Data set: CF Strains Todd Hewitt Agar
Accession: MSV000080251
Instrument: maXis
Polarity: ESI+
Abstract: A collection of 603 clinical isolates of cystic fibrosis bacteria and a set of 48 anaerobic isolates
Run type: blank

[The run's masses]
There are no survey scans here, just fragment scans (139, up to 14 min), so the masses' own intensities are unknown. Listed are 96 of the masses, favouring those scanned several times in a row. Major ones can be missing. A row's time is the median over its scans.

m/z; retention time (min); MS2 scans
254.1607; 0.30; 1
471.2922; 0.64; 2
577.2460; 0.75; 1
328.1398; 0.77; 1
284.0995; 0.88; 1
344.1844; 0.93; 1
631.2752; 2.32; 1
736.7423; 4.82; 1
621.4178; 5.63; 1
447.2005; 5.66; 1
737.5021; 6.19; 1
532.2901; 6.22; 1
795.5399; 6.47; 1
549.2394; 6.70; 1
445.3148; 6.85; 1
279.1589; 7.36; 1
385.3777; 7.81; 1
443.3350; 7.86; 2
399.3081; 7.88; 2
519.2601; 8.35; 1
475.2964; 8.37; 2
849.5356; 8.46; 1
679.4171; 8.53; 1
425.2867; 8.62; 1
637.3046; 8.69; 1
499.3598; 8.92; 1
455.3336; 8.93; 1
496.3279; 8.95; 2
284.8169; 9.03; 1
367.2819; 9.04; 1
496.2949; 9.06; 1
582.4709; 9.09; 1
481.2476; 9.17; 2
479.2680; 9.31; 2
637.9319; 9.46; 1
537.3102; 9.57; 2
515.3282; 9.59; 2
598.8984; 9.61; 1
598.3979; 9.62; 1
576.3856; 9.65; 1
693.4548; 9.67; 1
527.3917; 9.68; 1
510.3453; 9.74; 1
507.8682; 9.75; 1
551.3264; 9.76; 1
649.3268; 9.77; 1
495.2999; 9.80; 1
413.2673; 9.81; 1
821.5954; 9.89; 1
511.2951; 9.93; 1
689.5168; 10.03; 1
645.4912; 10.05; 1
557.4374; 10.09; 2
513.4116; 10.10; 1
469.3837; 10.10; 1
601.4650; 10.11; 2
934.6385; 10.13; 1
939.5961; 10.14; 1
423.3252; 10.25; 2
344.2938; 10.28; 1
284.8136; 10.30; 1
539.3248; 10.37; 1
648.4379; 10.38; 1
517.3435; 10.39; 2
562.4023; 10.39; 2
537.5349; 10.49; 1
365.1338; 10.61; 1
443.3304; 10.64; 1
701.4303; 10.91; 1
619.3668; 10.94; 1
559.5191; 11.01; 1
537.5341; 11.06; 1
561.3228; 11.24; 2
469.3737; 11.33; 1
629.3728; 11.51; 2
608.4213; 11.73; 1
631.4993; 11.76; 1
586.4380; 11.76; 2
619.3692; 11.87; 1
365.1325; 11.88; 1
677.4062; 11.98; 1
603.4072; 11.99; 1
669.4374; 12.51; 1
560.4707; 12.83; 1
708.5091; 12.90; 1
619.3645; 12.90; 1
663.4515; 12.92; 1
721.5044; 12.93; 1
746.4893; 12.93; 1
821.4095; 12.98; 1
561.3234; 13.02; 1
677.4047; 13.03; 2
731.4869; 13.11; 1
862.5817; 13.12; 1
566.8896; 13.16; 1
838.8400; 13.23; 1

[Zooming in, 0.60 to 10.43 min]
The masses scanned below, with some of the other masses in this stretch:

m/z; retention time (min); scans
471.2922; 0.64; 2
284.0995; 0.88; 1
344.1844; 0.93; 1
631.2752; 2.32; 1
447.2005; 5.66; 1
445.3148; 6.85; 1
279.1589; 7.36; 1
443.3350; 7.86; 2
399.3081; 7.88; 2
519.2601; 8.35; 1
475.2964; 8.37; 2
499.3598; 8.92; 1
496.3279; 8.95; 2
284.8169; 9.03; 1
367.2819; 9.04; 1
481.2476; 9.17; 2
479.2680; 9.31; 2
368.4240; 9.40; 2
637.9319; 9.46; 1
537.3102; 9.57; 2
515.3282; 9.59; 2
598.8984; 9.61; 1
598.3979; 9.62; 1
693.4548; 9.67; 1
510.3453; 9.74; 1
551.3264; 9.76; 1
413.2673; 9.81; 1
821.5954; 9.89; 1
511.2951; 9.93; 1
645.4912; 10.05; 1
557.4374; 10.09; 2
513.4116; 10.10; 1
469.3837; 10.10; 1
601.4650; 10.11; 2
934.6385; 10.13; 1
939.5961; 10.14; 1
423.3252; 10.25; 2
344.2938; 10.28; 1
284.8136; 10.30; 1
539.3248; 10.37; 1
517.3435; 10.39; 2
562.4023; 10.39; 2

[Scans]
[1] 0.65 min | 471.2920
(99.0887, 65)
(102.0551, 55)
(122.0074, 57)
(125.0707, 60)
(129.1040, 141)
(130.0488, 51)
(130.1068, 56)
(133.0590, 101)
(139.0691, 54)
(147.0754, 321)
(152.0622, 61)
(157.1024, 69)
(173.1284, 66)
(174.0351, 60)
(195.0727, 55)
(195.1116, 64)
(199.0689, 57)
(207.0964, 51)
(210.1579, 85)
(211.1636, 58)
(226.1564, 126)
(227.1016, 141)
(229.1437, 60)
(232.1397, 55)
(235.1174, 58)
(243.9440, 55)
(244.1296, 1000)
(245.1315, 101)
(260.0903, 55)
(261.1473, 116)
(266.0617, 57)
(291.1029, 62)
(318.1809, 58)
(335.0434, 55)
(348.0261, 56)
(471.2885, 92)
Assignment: Best ion formula, uncertain: C21H39N6O6+. A better scan would help confirm this. (p = 0.68).
Peaks: m/z 471.2885 C21H39N6O6+ precursor; m/z 291.1029 C8H15N6O6+; m/z 261.1473 C16H21O3+; m/z 232.1397 C8H18N5O3+; m/z 207.0964 C7H15N2O5+; m/z 195.1116 C10H15N2O2+; m/z 195.0727 C4H11N4O5+; m/z 173.1284 C8H17N2O2+; m/z 147.0754 C5H11N2O3+; m/z 130.0488 C5H8NO3+; m/z 125.0707 C6H9N2O+; m/z 122.0074 C2H4NO5+; m/z 102.0551 C4H8NO2+
Candidates for C21H38N6O6 [M+H]+, with the chance of each: CC(C)C(NC(=O)C(N)CCCCN)C(=O)N1CCCC1C(=O)NC(CCC(N)=O)C(=O)O (in silico), p=11%; other, p=89%

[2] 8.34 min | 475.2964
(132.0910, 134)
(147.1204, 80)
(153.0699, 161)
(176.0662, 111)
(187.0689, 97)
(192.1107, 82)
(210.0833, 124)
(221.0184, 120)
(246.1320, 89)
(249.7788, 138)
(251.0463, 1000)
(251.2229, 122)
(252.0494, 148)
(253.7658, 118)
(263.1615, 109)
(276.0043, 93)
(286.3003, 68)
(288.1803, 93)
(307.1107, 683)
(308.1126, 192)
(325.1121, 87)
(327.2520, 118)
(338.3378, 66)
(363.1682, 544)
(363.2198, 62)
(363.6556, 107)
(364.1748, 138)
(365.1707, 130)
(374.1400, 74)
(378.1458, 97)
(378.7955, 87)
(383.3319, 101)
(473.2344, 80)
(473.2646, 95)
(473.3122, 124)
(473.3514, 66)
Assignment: Best ion formula, uncertain: C28H44O4P+. (p = 0.82).
Peaks: m/z 383.3319 C27H43O+ loss of CHO3P; m/z 363.1682 C20H28O4P+; m/z 307.1107 C16H20O4P+; m/z 153.0699 C12H9+
Candidates for C28H43O4P [M+H]+, with the chance of each: CC(C)(C)CC(C)(C)c1ccc(OP(=O)(O)Oc2ccc(C(C)(C)CC(C)(C)C)cc2)cc1, p=31%; bis(4-tert-butylphenyl) 2-ethylhexyl phosphate, CCCCC(CC)COP(=O)(Oc1ccc(C(C)(C)C)cc1)Oc1ccc(C(C)(C)C)cc1, p=17%; bis(2,4-ditert-butylphenyl) hydrogen phosphate, CC(C)(C)c1ccc(OP(=O)(O)Oc2ccc(C(C)(C)C)cc2C(C)(C)C)c(C(C)(C)C)c1, p=6%; bis(4-octylphenyl) hydrogen phosphate, CCCCCCCCc1ccc(OP(=O)(O)Oc2ccc(CCCCCCCC)cc2)cc1, p=5%; other, p=41%

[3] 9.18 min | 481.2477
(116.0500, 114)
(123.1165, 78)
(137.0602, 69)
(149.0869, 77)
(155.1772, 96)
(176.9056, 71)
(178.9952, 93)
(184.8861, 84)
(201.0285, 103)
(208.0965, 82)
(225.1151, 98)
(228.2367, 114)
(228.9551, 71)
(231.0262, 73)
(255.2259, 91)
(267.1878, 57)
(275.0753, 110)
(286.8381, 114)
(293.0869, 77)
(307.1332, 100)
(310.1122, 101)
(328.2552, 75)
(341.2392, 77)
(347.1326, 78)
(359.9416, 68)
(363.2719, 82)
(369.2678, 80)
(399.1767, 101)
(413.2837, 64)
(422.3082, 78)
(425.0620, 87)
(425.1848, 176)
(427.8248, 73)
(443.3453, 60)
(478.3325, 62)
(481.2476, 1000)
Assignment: Losses from the precursor: C4H8 to 425.1848. Low-mass fragments fit 123.1165 C9H15+, 116.0500 C8H6N+.

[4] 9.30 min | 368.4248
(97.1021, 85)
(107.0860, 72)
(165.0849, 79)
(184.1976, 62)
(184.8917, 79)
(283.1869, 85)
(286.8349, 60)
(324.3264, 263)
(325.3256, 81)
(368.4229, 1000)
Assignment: Best ion formula, uncertain: C25H54N+.

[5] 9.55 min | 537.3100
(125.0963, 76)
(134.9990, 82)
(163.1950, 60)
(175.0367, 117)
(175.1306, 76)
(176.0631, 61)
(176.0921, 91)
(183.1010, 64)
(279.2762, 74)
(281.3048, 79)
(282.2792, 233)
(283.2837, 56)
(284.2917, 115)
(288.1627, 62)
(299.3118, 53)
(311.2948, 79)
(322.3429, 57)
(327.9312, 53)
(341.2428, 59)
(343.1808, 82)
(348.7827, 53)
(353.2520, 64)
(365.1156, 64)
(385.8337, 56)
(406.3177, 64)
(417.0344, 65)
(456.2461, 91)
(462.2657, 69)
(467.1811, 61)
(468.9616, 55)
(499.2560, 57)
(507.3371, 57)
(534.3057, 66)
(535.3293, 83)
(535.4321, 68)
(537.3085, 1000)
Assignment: Best ion formula, uncertain: C31H47NaO4P+. This ion alone may not settle the call.

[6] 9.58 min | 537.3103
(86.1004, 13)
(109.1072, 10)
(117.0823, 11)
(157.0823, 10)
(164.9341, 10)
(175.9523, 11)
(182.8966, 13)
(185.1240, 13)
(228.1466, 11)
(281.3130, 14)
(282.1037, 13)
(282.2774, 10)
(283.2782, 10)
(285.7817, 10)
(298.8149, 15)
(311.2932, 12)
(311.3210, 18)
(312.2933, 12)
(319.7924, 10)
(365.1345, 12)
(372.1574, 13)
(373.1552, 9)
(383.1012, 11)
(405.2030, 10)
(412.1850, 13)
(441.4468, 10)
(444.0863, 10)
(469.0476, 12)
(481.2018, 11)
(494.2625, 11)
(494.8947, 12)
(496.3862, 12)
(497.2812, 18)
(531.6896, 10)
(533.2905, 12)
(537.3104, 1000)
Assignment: Best ion formula, uncertain: C31H47NaO4P+. This ion alone may not settle the call.

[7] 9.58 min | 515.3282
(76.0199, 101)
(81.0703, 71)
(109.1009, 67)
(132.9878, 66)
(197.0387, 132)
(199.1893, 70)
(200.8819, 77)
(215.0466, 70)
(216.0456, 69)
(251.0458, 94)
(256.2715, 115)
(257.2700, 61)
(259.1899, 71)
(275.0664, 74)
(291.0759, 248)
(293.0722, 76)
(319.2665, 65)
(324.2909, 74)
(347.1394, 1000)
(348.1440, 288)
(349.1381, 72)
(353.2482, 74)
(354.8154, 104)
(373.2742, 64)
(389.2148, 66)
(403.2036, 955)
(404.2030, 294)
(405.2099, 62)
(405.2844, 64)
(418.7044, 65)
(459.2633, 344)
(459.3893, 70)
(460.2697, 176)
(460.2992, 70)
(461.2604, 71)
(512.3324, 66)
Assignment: Ion C31H48O4P+, likely [M+H]+ of C31H47O4P; structure open. (p = 0.84).
Peaks: m/z 459.2633 C27H40O4P+ loss of C4H8; m/z 403.2036 C23H32O4P+; m/z 347.1394 C19H24O4P+; m/z 291.0759 C15H16O4P+; m/z 251.0458 C12H12O4P+; m/z 109.1009 C8H13+; m/z 81.0703 C6H9+
Candidates for C31H47O4P [M+H]+, with the chance of each: CC(=O)CP(=O)(Oc1ccc(C(C)(C)C)cc1C(C)(C)C)Oc1ccc(C(C)(C)C)cc1C(C)(C)C (in silico), p=6%; CC(C)(C)c1cc2c(c(C(C)(C)C)c1)OP(=O)(O)Oc1c(cc(C(C)(C)C)cc1C(C)(C)C)CCC2, p=6%; other, p=88%

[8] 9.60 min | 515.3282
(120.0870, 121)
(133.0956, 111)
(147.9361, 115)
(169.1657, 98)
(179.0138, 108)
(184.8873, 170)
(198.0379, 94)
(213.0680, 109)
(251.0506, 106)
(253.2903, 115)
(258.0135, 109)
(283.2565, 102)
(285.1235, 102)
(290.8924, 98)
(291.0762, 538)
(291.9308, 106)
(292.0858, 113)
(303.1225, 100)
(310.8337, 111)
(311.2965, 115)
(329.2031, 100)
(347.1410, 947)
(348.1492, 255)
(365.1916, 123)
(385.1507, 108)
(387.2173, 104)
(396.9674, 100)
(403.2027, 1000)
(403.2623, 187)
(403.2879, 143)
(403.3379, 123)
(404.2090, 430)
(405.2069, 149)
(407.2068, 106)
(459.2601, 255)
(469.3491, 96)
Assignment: Best ion formula, uncertain: C31H48O4P+. A better scan would help confirm this. (p = 0.74).
Peaks: m/z 403.3379 C30H43+; m/z 403.2027 C23H32O4P+; m/z 347.1410 C19H24O4P+; m/z 291.0762 C15H16O4P+; m/z 285.1235 C14H22O4P+

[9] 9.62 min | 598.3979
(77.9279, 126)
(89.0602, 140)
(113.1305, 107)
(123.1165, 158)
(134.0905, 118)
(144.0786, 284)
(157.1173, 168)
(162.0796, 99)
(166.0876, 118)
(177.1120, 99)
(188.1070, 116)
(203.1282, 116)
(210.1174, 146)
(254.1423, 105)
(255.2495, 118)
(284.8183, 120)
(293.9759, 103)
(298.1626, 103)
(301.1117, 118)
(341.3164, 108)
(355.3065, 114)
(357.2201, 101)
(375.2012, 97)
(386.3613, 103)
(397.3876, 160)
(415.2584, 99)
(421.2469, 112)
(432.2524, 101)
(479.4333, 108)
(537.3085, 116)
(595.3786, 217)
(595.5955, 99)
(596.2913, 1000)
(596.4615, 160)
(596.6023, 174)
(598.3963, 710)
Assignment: Low-mass fragments fit 123.1165 C9H15+, 89.0602 C4H9O2+.

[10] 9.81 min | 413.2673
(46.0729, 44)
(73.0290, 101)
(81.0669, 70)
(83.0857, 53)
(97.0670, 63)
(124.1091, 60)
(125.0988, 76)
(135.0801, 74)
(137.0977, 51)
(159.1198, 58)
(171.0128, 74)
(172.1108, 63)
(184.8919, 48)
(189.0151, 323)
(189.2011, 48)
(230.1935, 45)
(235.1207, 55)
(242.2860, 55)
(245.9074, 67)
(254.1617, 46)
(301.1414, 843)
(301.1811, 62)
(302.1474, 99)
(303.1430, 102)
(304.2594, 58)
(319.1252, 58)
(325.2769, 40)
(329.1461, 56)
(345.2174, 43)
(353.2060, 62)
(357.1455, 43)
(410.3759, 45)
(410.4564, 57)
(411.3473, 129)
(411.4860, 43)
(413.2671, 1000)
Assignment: Ion C24H38NaO4+, likely [M+Na]+ of C24H38O4; structure open. (p = 0.87). Likely class: Benzene and substituted derivatives.
Peaks: m/z 413.2671 C24H38NaO4+ precursor; m/z 353.2060 C21H30NaO3+ loss of C3H8O; m/z 301.1811 C19H25O3+; m/z 301.1414 C16H22NaO4+; m/z 189.0151 C8H6NaO4+; m/z 135.0801 C9H11O+; m/z 83.0857 C6H11+; m/z 73.0290 C3H5O2+
Candidates for C24H38O4 [M+Na]+, with the chance of each: Dioctyl Phthalate, CCCCCCCCOC(=O)c1ccccc1C(=O)OCCCCCCCC, p=12%; Diisooctyl phthalate, CC(C)CCCCCOC(=O)c1ccccc1C(=O)OCCCCCC(C)C, p=4%; CCCCCCC(C)OC(=O)c1ccccc1C(=O)OC(C)CCCCCC, p=3%; other, p=81%

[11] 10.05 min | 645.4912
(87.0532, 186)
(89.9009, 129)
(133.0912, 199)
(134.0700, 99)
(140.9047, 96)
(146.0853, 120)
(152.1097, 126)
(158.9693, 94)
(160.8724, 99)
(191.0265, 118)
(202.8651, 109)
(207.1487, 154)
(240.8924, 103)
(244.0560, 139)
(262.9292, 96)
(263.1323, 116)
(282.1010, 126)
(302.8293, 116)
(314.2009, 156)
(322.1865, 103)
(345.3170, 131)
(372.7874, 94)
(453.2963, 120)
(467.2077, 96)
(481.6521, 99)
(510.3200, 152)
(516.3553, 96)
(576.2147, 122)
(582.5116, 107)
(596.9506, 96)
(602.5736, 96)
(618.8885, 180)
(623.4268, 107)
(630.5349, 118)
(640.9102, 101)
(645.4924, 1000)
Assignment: Best ion formula, uncertain: C34H70NaO9+. This ion alone may not settle the call. Some main peaks are unassigned, so the spectrum may be mixed.

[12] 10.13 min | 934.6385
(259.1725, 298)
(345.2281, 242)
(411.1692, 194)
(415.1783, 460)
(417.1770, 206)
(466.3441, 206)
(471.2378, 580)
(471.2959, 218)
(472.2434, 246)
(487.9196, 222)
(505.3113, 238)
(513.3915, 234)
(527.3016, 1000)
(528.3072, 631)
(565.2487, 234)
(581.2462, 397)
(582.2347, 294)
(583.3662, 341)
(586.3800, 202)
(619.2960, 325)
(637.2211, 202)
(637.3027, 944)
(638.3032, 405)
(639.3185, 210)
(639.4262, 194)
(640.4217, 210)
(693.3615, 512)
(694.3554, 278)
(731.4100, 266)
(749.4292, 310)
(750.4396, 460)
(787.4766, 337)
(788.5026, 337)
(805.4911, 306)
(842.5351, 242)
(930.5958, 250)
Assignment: Best ion formula, uncertain: C56H88NO10+. This ion alone may not settle the call. (p = 0.69).
Peaks: m/z 805.4911 C48H69O10+; m/z 788.5026 C48H70NO8+; m/z 749.4292 C44H61O10+; m/z 694.3554 C39H52NO10+; m/z 693.3615 C40H53O10+; m/z 640.4217 C38H58NO7+; m/z 639.4262 C39H59O7+; m/z 639.3185 C36H47O10+; m/z 637.3027 C36H45O10+; m/z 582.2347 C31H36NO10+; m/z 528.3072 C34H42NO4+; m/z 513.3915 C33H53O4+; m/z 471.2959 C25H43O8+; m/z 471.2378 C27H35O7+; m/z 466.3441 C34H44N+

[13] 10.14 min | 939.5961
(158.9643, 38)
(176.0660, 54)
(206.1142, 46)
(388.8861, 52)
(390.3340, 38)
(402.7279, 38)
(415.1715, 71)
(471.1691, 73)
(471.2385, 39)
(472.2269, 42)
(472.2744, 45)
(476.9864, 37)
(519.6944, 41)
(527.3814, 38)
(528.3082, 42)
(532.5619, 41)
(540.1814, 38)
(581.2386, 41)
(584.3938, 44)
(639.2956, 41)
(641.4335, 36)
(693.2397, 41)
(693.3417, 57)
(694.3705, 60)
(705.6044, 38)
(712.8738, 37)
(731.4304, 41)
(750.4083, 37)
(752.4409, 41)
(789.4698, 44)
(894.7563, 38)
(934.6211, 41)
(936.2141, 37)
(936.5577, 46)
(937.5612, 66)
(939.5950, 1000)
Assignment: Best ion formula, uncertain: C56H84NaO10+. This ion alone may not settle the call.

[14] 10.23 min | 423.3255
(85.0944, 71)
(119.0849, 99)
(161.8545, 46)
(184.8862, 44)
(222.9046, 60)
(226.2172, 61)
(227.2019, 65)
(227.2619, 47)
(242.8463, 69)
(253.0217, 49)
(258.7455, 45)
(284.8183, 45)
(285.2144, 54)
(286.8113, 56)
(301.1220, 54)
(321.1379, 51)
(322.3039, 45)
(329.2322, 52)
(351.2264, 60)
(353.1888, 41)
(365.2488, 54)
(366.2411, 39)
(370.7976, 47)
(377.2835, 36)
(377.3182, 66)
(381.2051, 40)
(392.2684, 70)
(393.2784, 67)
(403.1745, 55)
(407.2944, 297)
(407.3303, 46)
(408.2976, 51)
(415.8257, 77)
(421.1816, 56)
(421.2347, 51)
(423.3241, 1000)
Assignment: Best ion formula, uncertain: C29H43O2+.

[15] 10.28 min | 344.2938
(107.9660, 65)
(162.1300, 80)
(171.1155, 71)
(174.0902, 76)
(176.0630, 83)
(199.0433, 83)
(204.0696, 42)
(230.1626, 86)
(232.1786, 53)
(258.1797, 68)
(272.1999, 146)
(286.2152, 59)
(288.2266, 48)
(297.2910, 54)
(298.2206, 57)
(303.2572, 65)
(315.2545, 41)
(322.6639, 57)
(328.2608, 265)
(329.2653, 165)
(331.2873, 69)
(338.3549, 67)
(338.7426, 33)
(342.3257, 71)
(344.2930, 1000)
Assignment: Best ion formula, uncertain: C23H38NO+. A better scan would help confirm this.

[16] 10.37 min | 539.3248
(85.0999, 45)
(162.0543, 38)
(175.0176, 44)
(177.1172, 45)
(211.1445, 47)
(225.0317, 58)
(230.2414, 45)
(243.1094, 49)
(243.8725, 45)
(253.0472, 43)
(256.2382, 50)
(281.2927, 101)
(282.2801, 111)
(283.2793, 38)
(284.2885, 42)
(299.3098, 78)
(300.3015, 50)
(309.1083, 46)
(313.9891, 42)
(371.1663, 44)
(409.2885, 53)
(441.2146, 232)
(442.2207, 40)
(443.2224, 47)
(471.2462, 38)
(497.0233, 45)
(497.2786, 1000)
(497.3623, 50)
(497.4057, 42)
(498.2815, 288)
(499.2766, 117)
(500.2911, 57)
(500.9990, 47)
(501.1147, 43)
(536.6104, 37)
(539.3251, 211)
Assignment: Ion C31H49NaO4P+, likely [M+Na]+ of C31H49O4P; structure open. (p = 0.86). Likely class: Organic phosphoric acids and derivatives. This ion alone may not settle the call.
Peaks: m/z 539.3251 C31H49NaO4P+ precursor; m/z 497.2786 C28H43NaO4P+ loss of C3H6; m/z 441.2146 C24H35NaO4P+ loss of C7H14; m/z 243.1094 C10H21NaO3P+; m/z 85.0999 C6H13+

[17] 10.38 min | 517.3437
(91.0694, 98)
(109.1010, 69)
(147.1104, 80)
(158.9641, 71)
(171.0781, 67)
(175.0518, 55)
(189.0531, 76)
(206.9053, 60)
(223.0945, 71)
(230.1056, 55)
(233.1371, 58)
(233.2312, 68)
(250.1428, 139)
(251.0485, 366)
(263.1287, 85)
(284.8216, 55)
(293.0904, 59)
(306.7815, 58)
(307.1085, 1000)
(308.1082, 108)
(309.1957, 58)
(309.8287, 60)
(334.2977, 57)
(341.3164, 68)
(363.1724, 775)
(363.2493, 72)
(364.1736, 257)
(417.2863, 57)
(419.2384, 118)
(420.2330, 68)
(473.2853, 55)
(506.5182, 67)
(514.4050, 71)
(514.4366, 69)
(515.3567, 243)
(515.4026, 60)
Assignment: Appears at about the same time as scan 16, and the two masses fit one molecule, C31H49O4P, as [M+Na]+ there and [M+H]+ here. The ion is then C31H50O4P+.
Peaks: m/z 363.1724 C20H28O4P+; m/z 341.3164 C25H41+; m/z 307.1085 C16H20O4P+; m/z 293.0904 C15H18O4P+; m/z 175.0518 C7H12O3P+; m/z 171.0781 C5H16O4P+; m/z 109.1010 C8H13+
Candidates for C31H49O4P [M+H]+, with the chance of each: CC(C)OP(=O)(Oc1ccc(C(C)(C)C)cc1C(C)(C)C)Oc1ccc(C(C)(C)C)cc1C(C)(C)C (in silico), p=13%; CCCOP(=O)(Oc1ccc(C(C)(C)C)cc1C(C)(C)C)Oc1ccc(C(C)(C)C)cc1C(C)(C)C (in silico), p=6%; other, p=81%

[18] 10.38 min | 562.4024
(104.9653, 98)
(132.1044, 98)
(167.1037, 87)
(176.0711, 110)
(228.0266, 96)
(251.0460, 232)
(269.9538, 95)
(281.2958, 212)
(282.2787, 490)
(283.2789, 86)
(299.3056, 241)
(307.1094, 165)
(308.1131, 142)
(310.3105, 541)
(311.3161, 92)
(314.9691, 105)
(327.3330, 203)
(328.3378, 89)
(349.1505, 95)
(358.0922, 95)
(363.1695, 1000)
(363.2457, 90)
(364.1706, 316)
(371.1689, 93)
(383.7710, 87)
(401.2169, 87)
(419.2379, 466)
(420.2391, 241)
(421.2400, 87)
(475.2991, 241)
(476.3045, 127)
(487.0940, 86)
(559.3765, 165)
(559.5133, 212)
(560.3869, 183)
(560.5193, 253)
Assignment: Best ion formula, uncertain: C33H57NO4P+. (p = 0.70).
Peaks: m/z 475.2991 C28H44O4P+ loss of C5H13N; m/z 363.1695 C20H28O4P+; m/z 310.3105 C20H40NO+; m/z 282.2787 C18H36NO+; m/z 251.0460 C12H12O4P+

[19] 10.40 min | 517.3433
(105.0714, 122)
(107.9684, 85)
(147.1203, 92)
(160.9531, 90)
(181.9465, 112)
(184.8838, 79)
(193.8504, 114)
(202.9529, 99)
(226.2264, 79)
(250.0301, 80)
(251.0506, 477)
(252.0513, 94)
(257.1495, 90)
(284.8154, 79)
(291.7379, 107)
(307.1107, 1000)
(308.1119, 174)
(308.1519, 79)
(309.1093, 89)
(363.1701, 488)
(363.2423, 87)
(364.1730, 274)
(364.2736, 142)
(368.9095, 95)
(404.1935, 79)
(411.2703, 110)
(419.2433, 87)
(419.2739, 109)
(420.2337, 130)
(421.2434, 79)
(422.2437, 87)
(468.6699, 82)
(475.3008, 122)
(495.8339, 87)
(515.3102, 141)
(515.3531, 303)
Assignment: Appears at about the same time as scan 16, and the two masses fit one molecule, C31H49O4P, as [M+Na]+ there and [M+H]+ here. The ion is then C31H50O4P+.

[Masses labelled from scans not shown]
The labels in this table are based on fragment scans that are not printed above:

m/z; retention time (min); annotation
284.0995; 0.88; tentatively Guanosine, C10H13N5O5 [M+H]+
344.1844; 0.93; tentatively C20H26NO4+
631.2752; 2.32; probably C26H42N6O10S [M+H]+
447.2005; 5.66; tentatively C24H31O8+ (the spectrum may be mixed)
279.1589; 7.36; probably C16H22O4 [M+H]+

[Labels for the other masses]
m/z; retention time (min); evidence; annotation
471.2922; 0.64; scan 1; tentatively C21H39N6O6+
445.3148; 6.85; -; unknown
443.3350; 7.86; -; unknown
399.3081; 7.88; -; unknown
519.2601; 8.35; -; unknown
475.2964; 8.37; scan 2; tentatively C28H44O4P+
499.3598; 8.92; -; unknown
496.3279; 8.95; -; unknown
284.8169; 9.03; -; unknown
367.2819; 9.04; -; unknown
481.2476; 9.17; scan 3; unknown
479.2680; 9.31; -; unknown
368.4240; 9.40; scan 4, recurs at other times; tentatively C25H54N+ (perhaps background, or a peak's tail)
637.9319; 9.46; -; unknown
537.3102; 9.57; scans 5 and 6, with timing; probably [M+Na]+ of the molecule that gives 515.3282 (C31H47O4P)
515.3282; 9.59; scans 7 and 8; probably C31H47O4P [M+H]+
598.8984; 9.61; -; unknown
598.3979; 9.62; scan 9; unknown
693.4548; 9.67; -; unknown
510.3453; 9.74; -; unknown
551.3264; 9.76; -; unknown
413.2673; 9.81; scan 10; probably C24H38O4 [M+Na]+
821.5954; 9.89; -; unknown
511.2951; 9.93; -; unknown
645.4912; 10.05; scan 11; tentatively C34H70NaO9+ (the spectrum may be mixed), in a PEG-type series, so probably a contaminant
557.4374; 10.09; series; likely a PEG-type polymer or detergent, in a series with steps of C2H4O
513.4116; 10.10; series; likely a PEG-type polymer or detergent, in a series with steps of C2H4O
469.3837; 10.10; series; likely a PEG-type polymer or detergent, in a series with steps of C2H4O
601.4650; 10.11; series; likely a PEG-type polymer or detergent, in a series with steps of C2H4O
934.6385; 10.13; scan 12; tentatively C56H88NO10+
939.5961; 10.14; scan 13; tentatively C56H84NaO10+
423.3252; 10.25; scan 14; tentatively C29H43O2+
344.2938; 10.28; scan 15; tentatively C23H38NO+
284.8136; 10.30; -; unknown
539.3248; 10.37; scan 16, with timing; probably [M+Na]+ of the molecule that gives 517.3435 (C31H49O4P)
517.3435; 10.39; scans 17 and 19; probably C31H49O4P [M+H]+
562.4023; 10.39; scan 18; tentatively C33H57NO4P+

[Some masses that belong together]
- At 9.59 min, 2 masses probably come from one molecule, C31H47O4P: 515.3282 [M+H]+ and 537.3102 [M+Na]+.
- At 10.39 min, 2 masses probably come from one molecule, C31H49O4P: 517.3435 [M+H]+ and 539.3248 [M+Na]+.